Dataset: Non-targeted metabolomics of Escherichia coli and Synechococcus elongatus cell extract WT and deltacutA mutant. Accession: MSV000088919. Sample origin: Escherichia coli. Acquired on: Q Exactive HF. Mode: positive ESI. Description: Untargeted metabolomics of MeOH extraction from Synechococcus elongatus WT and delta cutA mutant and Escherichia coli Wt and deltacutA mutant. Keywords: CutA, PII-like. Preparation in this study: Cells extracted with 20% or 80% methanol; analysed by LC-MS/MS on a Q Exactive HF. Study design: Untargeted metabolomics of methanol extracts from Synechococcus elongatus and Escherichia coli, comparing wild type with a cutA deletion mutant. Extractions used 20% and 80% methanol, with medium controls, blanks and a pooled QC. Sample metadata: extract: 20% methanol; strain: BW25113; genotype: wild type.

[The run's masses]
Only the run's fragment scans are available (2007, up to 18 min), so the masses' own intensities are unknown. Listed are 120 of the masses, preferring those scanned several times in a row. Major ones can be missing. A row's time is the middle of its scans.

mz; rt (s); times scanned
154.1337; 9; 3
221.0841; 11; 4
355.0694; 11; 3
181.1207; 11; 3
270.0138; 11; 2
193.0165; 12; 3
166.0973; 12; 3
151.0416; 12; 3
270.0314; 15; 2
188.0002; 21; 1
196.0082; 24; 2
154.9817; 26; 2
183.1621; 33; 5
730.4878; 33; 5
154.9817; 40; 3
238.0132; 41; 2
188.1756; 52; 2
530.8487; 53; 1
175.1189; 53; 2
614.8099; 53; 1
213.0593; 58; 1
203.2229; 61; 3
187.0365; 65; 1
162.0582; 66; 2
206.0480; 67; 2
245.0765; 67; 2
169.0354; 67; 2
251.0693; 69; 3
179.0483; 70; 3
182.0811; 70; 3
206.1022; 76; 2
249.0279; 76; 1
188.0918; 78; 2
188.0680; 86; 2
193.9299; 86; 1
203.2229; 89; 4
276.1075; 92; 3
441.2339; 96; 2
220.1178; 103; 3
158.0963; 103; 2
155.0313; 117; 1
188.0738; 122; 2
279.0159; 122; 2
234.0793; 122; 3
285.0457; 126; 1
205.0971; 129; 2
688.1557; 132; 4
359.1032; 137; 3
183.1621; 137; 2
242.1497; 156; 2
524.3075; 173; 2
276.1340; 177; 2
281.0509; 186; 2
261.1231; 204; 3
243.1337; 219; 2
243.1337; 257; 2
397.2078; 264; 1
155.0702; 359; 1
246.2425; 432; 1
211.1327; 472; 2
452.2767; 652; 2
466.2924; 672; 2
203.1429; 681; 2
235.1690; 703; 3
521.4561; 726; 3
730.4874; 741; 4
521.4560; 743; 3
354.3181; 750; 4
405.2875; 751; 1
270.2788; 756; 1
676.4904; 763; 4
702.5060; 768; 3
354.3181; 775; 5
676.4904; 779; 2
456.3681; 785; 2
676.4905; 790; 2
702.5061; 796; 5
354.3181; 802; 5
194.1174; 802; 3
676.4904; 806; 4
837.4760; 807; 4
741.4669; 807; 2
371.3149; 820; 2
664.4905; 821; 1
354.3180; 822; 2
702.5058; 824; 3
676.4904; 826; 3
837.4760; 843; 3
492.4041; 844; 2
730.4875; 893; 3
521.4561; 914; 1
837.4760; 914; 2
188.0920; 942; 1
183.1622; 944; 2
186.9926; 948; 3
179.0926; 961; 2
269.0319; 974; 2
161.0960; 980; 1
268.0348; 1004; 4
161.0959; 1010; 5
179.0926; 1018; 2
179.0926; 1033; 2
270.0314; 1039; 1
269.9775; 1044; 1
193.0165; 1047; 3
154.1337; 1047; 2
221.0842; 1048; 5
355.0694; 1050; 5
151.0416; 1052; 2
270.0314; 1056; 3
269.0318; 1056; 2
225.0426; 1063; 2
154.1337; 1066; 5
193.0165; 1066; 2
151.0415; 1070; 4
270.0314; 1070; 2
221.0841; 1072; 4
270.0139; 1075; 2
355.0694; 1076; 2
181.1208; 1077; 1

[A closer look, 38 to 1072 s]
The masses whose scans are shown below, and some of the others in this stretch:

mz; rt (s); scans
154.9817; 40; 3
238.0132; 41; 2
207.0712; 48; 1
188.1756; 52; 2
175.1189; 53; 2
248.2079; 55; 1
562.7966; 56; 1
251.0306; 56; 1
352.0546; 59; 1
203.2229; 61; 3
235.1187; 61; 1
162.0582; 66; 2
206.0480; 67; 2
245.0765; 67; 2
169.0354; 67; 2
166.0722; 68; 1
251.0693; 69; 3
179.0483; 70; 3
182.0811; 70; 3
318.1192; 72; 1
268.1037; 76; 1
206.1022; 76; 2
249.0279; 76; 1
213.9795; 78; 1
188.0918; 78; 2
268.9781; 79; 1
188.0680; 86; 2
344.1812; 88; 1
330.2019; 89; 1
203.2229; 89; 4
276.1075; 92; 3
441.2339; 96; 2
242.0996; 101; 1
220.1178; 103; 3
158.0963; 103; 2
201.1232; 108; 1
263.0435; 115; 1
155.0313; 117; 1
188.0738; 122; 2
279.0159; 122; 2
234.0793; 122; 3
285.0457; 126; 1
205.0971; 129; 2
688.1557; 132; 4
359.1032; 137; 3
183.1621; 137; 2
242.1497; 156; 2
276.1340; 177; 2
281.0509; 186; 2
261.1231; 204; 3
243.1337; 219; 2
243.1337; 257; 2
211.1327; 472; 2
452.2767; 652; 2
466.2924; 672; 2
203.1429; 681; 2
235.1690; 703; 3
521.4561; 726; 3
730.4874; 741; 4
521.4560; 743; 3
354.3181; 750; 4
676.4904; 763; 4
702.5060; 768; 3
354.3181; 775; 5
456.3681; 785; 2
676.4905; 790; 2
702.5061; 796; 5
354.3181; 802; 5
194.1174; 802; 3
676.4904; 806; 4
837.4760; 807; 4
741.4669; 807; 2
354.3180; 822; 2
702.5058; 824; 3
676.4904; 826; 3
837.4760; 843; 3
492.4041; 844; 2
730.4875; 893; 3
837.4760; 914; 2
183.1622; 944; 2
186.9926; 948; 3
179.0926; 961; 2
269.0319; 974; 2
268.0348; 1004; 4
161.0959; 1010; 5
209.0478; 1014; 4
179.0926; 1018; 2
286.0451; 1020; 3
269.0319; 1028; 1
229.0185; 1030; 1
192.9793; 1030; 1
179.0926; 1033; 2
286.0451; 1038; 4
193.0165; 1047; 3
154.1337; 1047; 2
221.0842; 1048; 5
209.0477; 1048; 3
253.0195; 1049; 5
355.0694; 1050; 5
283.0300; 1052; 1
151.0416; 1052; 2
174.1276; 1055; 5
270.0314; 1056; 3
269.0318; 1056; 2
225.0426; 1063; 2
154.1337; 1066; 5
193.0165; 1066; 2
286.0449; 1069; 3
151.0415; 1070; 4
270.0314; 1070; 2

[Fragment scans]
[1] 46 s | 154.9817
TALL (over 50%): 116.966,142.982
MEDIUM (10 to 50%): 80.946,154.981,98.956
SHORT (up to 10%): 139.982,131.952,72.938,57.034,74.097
Likely inorganic or metal-containing ion.

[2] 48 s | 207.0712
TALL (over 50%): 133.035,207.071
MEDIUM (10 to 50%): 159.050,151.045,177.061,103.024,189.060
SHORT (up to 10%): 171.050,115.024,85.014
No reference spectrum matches. No formula scored well. Neutral losses: H2O to 189.060, CH2O to 177.061.

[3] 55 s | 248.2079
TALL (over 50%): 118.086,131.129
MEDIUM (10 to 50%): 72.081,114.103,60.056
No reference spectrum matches. Candidate ion formulas, none certain: C10H26N5O2+, score 0.55. Top candidate: [M+H]+ of C10H25N5O2. Under C10H26N5O2+: peaks explained: 131.129 C5H15N4+, 118.086 C5H12NO2+, 114.103 C5H12N3+, 72.081 C4H10N+.

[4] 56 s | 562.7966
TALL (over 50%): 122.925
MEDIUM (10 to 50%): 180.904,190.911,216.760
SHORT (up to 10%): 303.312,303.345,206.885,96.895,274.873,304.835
Likely inorganic or metal-containing ion.

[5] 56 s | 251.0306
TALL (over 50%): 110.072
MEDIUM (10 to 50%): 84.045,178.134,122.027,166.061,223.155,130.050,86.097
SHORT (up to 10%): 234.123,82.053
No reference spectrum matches. No formula scored well.

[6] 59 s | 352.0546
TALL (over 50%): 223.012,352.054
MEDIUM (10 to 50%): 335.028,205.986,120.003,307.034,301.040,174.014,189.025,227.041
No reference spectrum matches. No formula scored well. Neutral losses: NH3 to 335.028, CH3NO to 307.034, C5H7NO3 to 223.012.

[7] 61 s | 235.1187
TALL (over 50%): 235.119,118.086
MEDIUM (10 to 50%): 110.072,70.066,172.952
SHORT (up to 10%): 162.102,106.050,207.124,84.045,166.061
Likely Cyclo(his-pro), O=C1C(Cc2cnc[nH]2)N=C(O)C2CCCN12 (C11H14N4O2, [M+H]+). Likely class: Carboxylic acids and derivatives.
Fragment ions:
70.066 C4H8N+ pyrrolinium (proline/pyrrolidine immonium)
84.045 C4H6NO+
110.072 C5H8N3+ histidine immonium
118.086 C5H12NO2+
162.102 C9H12N3+ loss of C2H3NO2
166.061 C7H8N3O2+ loss of C4H7N
207.124 C10H15N4O+ loss of CO
235.119 C11H15N4O2+ precursor
Candidates for C11H14N4O2 [M+H]+, with the chance of each:
Cyclo(his-pro), O=C1C(Cc2cnc[nH]2)N=C(O)C2CCCN12 (71%)
other (29%)

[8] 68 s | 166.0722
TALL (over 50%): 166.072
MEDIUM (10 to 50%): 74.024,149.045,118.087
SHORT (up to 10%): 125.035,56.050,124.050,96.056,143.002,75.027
Likely formula C6H7N5O ([M+H]+, ion C6H8N5O+).

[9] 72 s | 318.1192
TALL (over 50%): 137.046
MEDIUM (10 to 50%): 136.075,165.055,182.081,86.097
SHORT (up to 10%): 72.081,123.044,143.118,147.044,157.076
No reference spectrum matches. Candidate ion formulas, none certain: C14H16N5O4+, score 0.70; C14H24NO3S2+, score 0.19. Top candidate: [M+H]+ of C14H15N5O4. Under C14H16N5O4+: assigned ions: 182.081 C9H12NO3+, 165.055 C9H9O3+, 147.044 C9H7O2+, 137.046 C5H5N4O+, 136.075 C8H10NO+, 123.044 C7H7O2+, 72.081 C4H10N+.

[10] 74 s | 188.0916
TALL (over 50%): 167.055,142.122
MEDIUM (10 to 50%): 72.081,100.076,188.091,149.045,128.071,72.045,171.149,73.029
Best ion formula, uncertain: C8H14NO4+.

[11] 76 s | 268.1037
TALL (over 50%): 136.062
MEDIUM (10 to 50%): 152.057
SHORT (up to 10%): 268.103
Tentatively Adenosine, Nc1ncnc2c1ncn2C1OC(CO)C(O)C1O (C10H13N5O4, [M+H]+).
Fragment ions:
136.062 C5H6N5+
152.057 C5H6N5O+
268.103 C10H14N5O4+ precursor
Candidates for C10H13N5O4 [M+H]+, with the chance of each:
Adenosine, Nc1ncnc2c1ncn2C1OC(CO)C(O)C1O (68%)
other (32%)

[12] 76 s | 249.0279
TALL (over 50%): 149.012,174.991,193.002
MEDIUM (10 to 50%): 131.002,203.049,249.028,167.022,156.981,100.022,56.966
Likely metal adduct ion.

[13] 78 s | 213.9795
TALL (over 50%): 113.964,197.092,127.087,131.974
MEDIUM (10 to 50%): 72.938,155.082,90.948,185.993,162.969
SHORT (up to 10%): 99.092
Likely inorganic or metal-containing ion.

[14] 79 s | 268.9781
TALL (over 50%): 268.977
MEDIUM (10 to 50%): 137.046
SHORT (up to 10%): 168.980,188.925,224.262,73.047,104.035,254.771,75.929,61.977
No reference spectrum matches. No formula scored well.

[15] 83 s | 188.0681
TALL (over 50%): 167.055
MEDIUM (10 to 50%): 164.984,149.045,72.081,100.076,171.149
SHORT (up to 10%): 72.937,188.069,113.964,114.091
Likely siloxane background ion.

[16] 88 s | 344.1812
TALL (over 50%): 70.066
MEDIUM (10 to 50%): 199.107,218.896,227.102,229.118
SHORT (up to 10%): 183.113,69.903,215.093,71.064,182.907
[M+H]+ of C15H25N3O6; probably Pro-Glu-Val, CC(C)C(NC(=O)C(CCC(=O)O)NC(=O)C1CCCN1)C(=O)O or a near isomer.
Fragment ions:
70.066 C4H8N+
183.113 C9H15N2O2+
199.107 C9H15N2O3+
229.118 C10H17N2O4+

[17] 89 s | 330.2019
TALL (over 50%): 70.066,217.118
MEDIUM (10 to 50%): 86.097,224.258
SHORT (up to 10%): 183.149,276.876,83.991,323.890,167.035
Tentatively Ile-Pro-Thr, CCC(C)C(N)C(=O)N1CCCC1C(=O)NC(C(=O)O)C(C)O or a related isomer (C15H27N3O5, [M+H]+). Likely class: Carboxylic acids and derivatives.
Fragment ions:
70.066 C4H8N+
86.097 C5H12N+
167.035 C8H7O4+
183.149 C10H19N2O+
217.118 C9H17N2O4+

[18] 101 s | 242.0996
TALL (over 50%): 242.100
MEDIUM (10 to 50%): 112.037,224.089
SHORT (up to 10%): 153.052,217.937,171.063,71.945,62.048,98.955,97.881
Likely pantothenic acid, CC(C)(CO)C(O)C(=O)NCCC(=O)O (C9H17NO5, [M+Na]+).
Fragment ions:
112.037 C3H7NNaO2+
153.052 C6H10NaO3+ loss of C3H7NO2
171.063 C6H12NaO4+ loss of C3H5NO
224.089 C9H15NNaO4+ loss of H2O
242.100 C9H17NNaO5+ precursor
Candidates for C9H17NO5 [M+Na]+, with the chance of each:
pantothenic acid, CC(C)(CO)C(O)C(=O)NCCC(=O)O (82%)
other (18%)

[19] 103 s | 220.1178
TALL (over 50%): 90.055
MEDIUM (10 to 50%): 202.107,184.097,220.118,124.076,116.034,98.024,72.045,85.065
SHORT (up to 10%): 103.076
Appears at about the same time as scan 18, and together they fit one molecule, C9H17NO5, as [M+Na]+ there and [M+H]+ here. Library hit: pantothenic acid; C9H17NO5; [M+H]+; CC(C)(CO)C(O)C(=O)NCCC(=O)O. Stereochemistry is not determined.
Fragment ions:
72.045 C3H6NO+
85.065 C5H9O+
90.055 C3H8NO2+
98.024 C4H4NO2+
103.076 C5H11O2+ from *C(O)C(C)(C)CO
116.034 C4H6NO3+ from *C(=O)NCCC(=O)O
124.076 C7H10NO+
184.097 C9H14NO3+ loss of 2 H2O
202.107 C9H16NO4+ loss of H2O
220.118 C9H18NO5+ precursor

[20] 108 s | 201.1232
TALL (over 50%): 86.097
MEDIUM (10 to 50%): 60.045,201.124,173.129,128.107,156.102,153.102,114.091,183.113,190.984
Likely formula C9H16N2O3 ([M+H]+, ion C9H17N2O3+). Likely class: Carboxylic acids and derivatives.
Fragment ions:
60.045 C2H6NO+
86.097 C5H12N+
114.091 C6H12NO+ loss of C3H5NO2
128.107 C7H14NO+ loss of C2H3NO2
153.102 C8H13N2O+ loss of CH4O2
156.102 C8H14NO2+ loss of CH3NO
173.129 C8H17N2O2+ loss of CO
183.113 C9H15N2O2+ loss of H2O
201.124 C9H17N2O3+ precursor

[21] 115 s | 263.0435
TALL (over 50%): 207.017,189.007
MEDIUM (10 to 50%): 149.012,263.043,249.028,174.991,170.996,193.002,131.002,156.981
Likely metal adduct ion.

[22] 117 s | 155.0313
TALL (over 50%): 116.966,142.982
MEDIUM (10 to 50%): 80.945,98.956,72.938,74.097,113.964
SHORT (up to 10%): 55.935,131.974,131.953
Likely inorganic or metal-containing ion.

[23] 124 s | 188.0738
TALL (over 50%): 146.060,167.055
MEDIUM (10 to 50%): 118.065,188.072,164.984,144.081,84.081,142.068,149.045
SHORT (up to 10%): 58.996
Likely siloxane background ion. A better scan would help confirm this.

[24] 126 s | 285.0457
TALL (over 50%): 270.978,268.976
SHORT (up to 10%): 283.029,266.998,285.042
Likely inorganic or metal-containing ion.

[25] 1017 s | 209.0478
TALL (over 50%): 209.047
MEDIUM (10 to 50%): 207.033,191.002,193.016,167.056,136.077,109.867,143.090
Likely siloxane background ion. A better scan would help confirm this.

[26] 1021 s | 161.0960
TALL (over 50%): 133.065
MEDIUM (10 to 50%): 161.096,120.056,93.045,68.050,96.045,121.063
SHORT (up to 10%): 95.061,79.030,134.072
Best ion formula, uncertain: C11H13O+.

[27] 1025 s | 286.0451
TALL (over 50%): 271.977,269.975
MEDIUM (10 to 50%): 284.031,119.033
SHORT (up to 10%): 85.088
Likely inorganic or metal-containing ion.

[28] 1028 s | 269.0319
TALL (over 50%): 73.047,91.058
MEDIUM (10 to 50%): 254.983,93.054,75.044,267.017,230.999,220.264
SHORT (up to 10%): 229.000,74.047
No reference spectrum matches. No formula scored well. Fragments with one fitting formula: 93.054 C3H9O3+, 75.044 C3H7O2+.

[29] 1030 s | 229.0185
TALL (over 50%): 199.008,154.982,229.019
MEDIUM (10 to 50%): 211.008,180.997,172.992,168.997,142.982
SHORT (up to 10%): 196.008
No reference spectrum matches. No formula scored well. Neutral losses: H2O to 211.008, CH2O to 199.008, C2H4O2 to 168.997.

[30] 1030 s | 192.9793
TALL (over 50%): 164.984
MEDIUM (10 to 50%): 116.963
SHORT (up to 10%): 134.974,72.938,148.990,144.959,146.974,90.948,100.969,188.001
Likely inorganic or metal-containing ion.

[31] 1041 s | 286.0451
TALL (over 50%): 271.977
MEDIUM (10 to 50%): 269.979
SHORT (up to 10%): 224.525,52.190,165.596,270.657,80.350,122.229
Likely inorganic or metal-containing ion. A better scan would help confirm this.

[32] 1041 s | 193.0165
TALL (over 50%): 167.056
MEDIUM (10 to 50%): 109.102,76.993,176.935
Likely siloxane background ion. A better scan would help confirm this.

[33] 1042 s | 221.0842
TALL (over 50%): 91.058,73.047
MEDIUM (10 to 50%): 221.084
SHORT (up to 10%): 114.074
Likely metal adduct ion.

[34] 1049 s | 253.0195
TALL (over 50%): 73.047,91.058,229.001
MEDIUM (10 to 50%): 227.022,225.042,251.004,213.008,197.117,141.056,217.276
Reads as iron adduct ion (FeC7H17O4S+).

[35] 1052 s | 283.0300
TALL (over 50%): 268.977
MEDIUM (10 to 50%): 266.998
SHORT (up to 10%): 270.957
Likely inorganic or metal-containing ion.

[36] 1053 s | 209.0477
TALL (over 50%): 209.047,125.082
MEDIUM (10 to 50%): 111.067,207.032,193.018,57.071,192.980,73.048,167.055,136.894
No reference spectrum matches. No formula scored well. Fragments with one fitting formula: 111.067 C4H7N4+.

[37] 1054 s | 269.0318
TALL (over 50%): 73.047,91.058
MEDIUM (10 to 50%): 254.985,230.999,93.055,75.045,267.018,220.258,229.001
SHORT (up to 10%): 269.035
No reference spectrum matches. No formula scored well. Fragments with one fitting formula: 93.055 C3H9O3+, 75.045 C3H7O2+.

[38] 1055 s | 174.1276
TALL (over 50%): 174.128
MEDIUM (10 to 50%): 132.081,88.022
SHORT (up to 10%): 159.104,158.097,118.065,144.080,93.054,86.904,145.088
Tentatively 2,2,4-Trimethyl-1,2-dihydroquinoline, CC1=CC(C)(C)Nc2ccccc21 or a related isomer (C12H15N, [M+H]+).
Fragment ions:
118.065 C8H8N+ loss of C4H8
132.081 C9H10N+ loss of C3H6
144.080 C10H10N+ loss of C2H6
145.088 C10H11N+•
158.097 C11H12N+ loss of CH4
159.104 C11H13N+•
174.128 C12H16N+ precursor
Candidates for C12H15N [M+H]+, with the chance of each:
2,2,4-Trimethyl-1,2-dihydroquinoline, CC1=CC(C)(C)Nc2ccccc21 (45%)
other (55%)

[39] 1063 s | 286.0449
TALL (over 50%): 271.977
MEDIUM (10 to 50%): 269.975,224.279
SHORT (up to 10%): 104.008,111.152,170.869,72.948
Likely inorganic or metal-containing ion. A better scan would help confirm this.

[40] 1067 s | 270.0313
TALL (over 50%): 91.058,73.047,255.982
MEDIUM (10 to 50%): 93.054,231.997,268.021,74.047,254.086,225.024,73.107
Reads as aluminium adduct ion (AlC7H14NO6Cl+). A better scan would help confirm this.

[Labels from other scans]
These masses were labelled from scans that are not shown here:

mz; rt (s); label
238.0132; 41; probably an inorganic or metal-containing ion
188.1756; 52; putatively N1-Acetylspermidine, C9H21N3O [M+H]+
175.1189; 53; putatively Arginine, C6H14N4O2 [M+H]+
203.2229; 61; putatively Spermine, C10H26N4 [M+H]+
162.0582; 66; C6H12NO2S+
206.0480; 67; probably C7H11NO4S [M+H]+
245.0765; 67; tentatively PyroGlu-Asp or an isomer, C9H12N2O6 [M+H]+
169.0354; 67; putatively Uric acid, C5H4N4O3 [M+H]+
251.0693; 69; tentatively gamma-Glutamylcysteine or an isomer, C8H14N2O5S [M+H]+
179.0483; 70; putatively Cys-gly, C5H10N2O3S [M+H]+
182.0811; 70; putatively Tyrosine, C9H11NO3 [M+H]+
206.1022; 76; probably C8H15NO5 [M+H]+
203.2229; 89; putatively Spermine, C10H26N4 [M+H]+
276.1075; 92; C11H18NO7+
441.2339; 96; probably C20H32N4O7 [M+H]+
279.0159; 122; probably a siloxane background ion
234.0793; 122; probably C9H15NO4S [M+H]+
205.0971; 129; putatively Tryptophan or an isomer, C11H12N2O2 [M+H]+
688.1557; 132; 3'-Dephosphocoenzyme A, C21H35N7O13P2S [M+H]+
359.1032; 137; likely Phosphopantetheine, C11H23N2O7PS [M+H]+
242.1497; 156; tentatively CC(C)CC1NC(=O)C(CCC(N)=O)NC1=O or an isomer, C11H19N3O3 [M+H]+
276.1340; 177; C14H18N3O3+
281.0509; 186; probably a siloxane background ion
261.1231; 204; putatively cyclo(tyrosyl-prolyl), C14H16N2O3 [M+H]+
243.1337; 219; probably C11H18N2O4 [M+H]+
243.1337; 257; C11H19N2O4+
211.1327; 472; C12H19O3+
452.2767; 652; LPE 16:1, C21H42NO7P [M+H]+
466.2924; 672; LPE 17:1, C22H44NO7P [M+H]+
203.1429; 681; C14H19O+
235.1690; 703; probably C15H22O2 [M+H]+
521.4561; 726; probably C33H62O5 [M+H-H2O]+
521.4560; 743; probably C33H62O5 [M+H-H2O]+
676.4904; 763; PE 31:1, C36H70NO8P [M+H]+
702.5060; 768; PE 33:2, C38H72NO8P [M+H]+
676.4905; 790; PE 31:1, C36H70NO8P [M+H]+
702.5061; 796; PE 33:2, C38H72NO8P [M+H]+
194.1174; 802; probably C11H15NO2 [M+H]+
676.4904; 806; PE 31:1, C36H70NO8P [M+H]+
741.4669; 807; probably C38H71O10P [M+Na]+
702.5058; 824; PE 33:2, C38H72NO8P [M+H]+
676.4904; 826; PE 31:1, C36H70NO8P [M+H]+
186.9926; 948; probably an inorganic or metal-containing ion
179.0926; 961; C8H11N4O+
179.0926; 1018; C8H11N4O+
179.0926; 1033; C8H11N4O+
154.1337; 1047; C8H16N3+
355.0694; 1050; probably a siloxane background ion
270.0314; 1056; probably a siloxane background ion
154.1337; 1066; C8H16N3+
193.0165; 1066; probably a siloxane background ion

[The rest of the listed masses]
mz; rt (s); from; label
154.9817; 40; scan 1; probably an inorganic or metal-containing ion
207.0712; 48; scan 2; unassigned
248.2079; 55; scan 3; unassigned
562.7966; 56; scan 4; probably an inorganic or metal-containing ion
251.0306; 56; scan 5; unassigned
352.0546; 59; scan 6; unassigned
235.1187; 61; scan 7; likely Cyclo(his-pro), C11H14N4O2 [M+H]+
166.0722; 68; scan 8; probably C6H7N5O [M+H]+
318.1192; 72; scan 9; unassigned
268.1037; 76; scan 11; tentatively Adenosine, C10H13N5O4 [M+H]+
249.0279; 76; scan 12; probably a metal adduct ion
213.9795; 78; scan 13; probably an inorganic or metal-containing ion
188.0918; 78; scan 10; tentatively C8H14NO4+
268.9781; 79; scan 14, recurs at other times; unassigned (perhaps background, or a peak's tail)
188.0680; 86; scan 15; probably a siloxane background ion
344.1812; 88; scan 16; likely Pro-Glu-Val or an isomer, C15H25N3O6 [M+H]+
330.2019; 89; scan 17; tentatively Ile-Pro-Thr or an isomer, C15H27N3O5 [M+H]+
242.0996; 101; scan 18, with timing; probably [M+Na]+ of the molecule that gives 220.1178 (putatively pantothenic acid)
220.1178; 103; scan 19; putatively pantothenic acid, C9H17NO5 [M+H]+
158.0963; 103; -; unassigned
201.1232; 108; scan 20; probably C9H16N2O3 [M+H]+
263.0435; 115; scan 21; probably a metal adduct ion
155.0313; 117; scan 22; probably an inorganic or metal-containing ion
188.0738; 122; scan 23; probably a siloxane background ion
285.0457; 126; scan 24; probably an inorganic or metal-containing ion
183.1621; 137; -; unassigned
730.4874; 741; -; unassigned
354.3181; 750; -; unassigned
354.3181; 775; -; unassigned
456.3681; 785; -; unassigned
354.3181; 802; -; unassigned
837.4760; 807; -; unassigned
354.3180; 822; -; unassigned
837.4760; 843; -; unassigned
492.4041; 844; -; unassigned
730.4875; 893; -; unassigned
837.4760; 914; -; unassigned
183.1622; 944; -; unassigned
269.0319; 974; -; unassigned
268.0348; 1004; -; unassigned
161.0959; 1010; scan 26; tentatively C11H13O+
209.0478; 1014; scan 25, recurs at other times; probably a siloxane background ion (perhaps background, or a peak's tail)
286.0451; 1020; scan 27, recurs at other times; probably an inorganic or metal-containing ion (perhaps background, or a peak's tail)
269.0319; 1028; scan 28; unassigned
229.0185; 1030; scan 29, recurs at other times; unassigned (perhaps background, or a peak's tail)
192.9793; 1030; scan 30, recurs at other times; probably an inorganic or metal-containing ion (perhaps background, or a peak's tail)
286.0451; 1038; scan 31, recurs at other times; probably an inorganic or metal-containing ion (perhaps background, or a peak's tail)
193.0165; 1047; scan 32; probably a siloxane background ion
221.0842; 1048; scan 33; probably a metal adduct ion
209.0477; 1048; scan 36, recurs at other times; unassigned (perhaps background, or a peak's tail)
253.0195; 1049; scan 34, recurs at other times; probably an iron adduct ion (perhaps background, or a peak's tail)
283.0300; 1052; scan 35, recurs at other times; probably an inorganic or metal-containing ion (perhaps background, or a peak's tail)
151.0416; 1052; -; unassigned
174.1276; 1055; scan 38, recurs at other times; tentatively 2,2,4-Trimethyl-1,2-dihydroquinoline or an isomer, C12H15N [M+H]+, usually a lab contaminant (perhaps background, or a peak's tail)
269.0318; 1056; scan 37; unassigned
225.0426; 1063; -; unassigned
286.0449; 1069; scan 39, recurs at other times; probably an inorganic or metal-containing ion (perhaps background, or a peak's tail)
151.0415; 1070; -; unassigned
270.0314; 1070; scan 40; probably an aluminium adduct ion

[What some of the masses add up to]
- At 103 s, 2 masses probably come from one molecule, putatively pantothenic acid (C9H17NO5): 220.1178 [M+H]+ and 242.0996 [M+Na]+.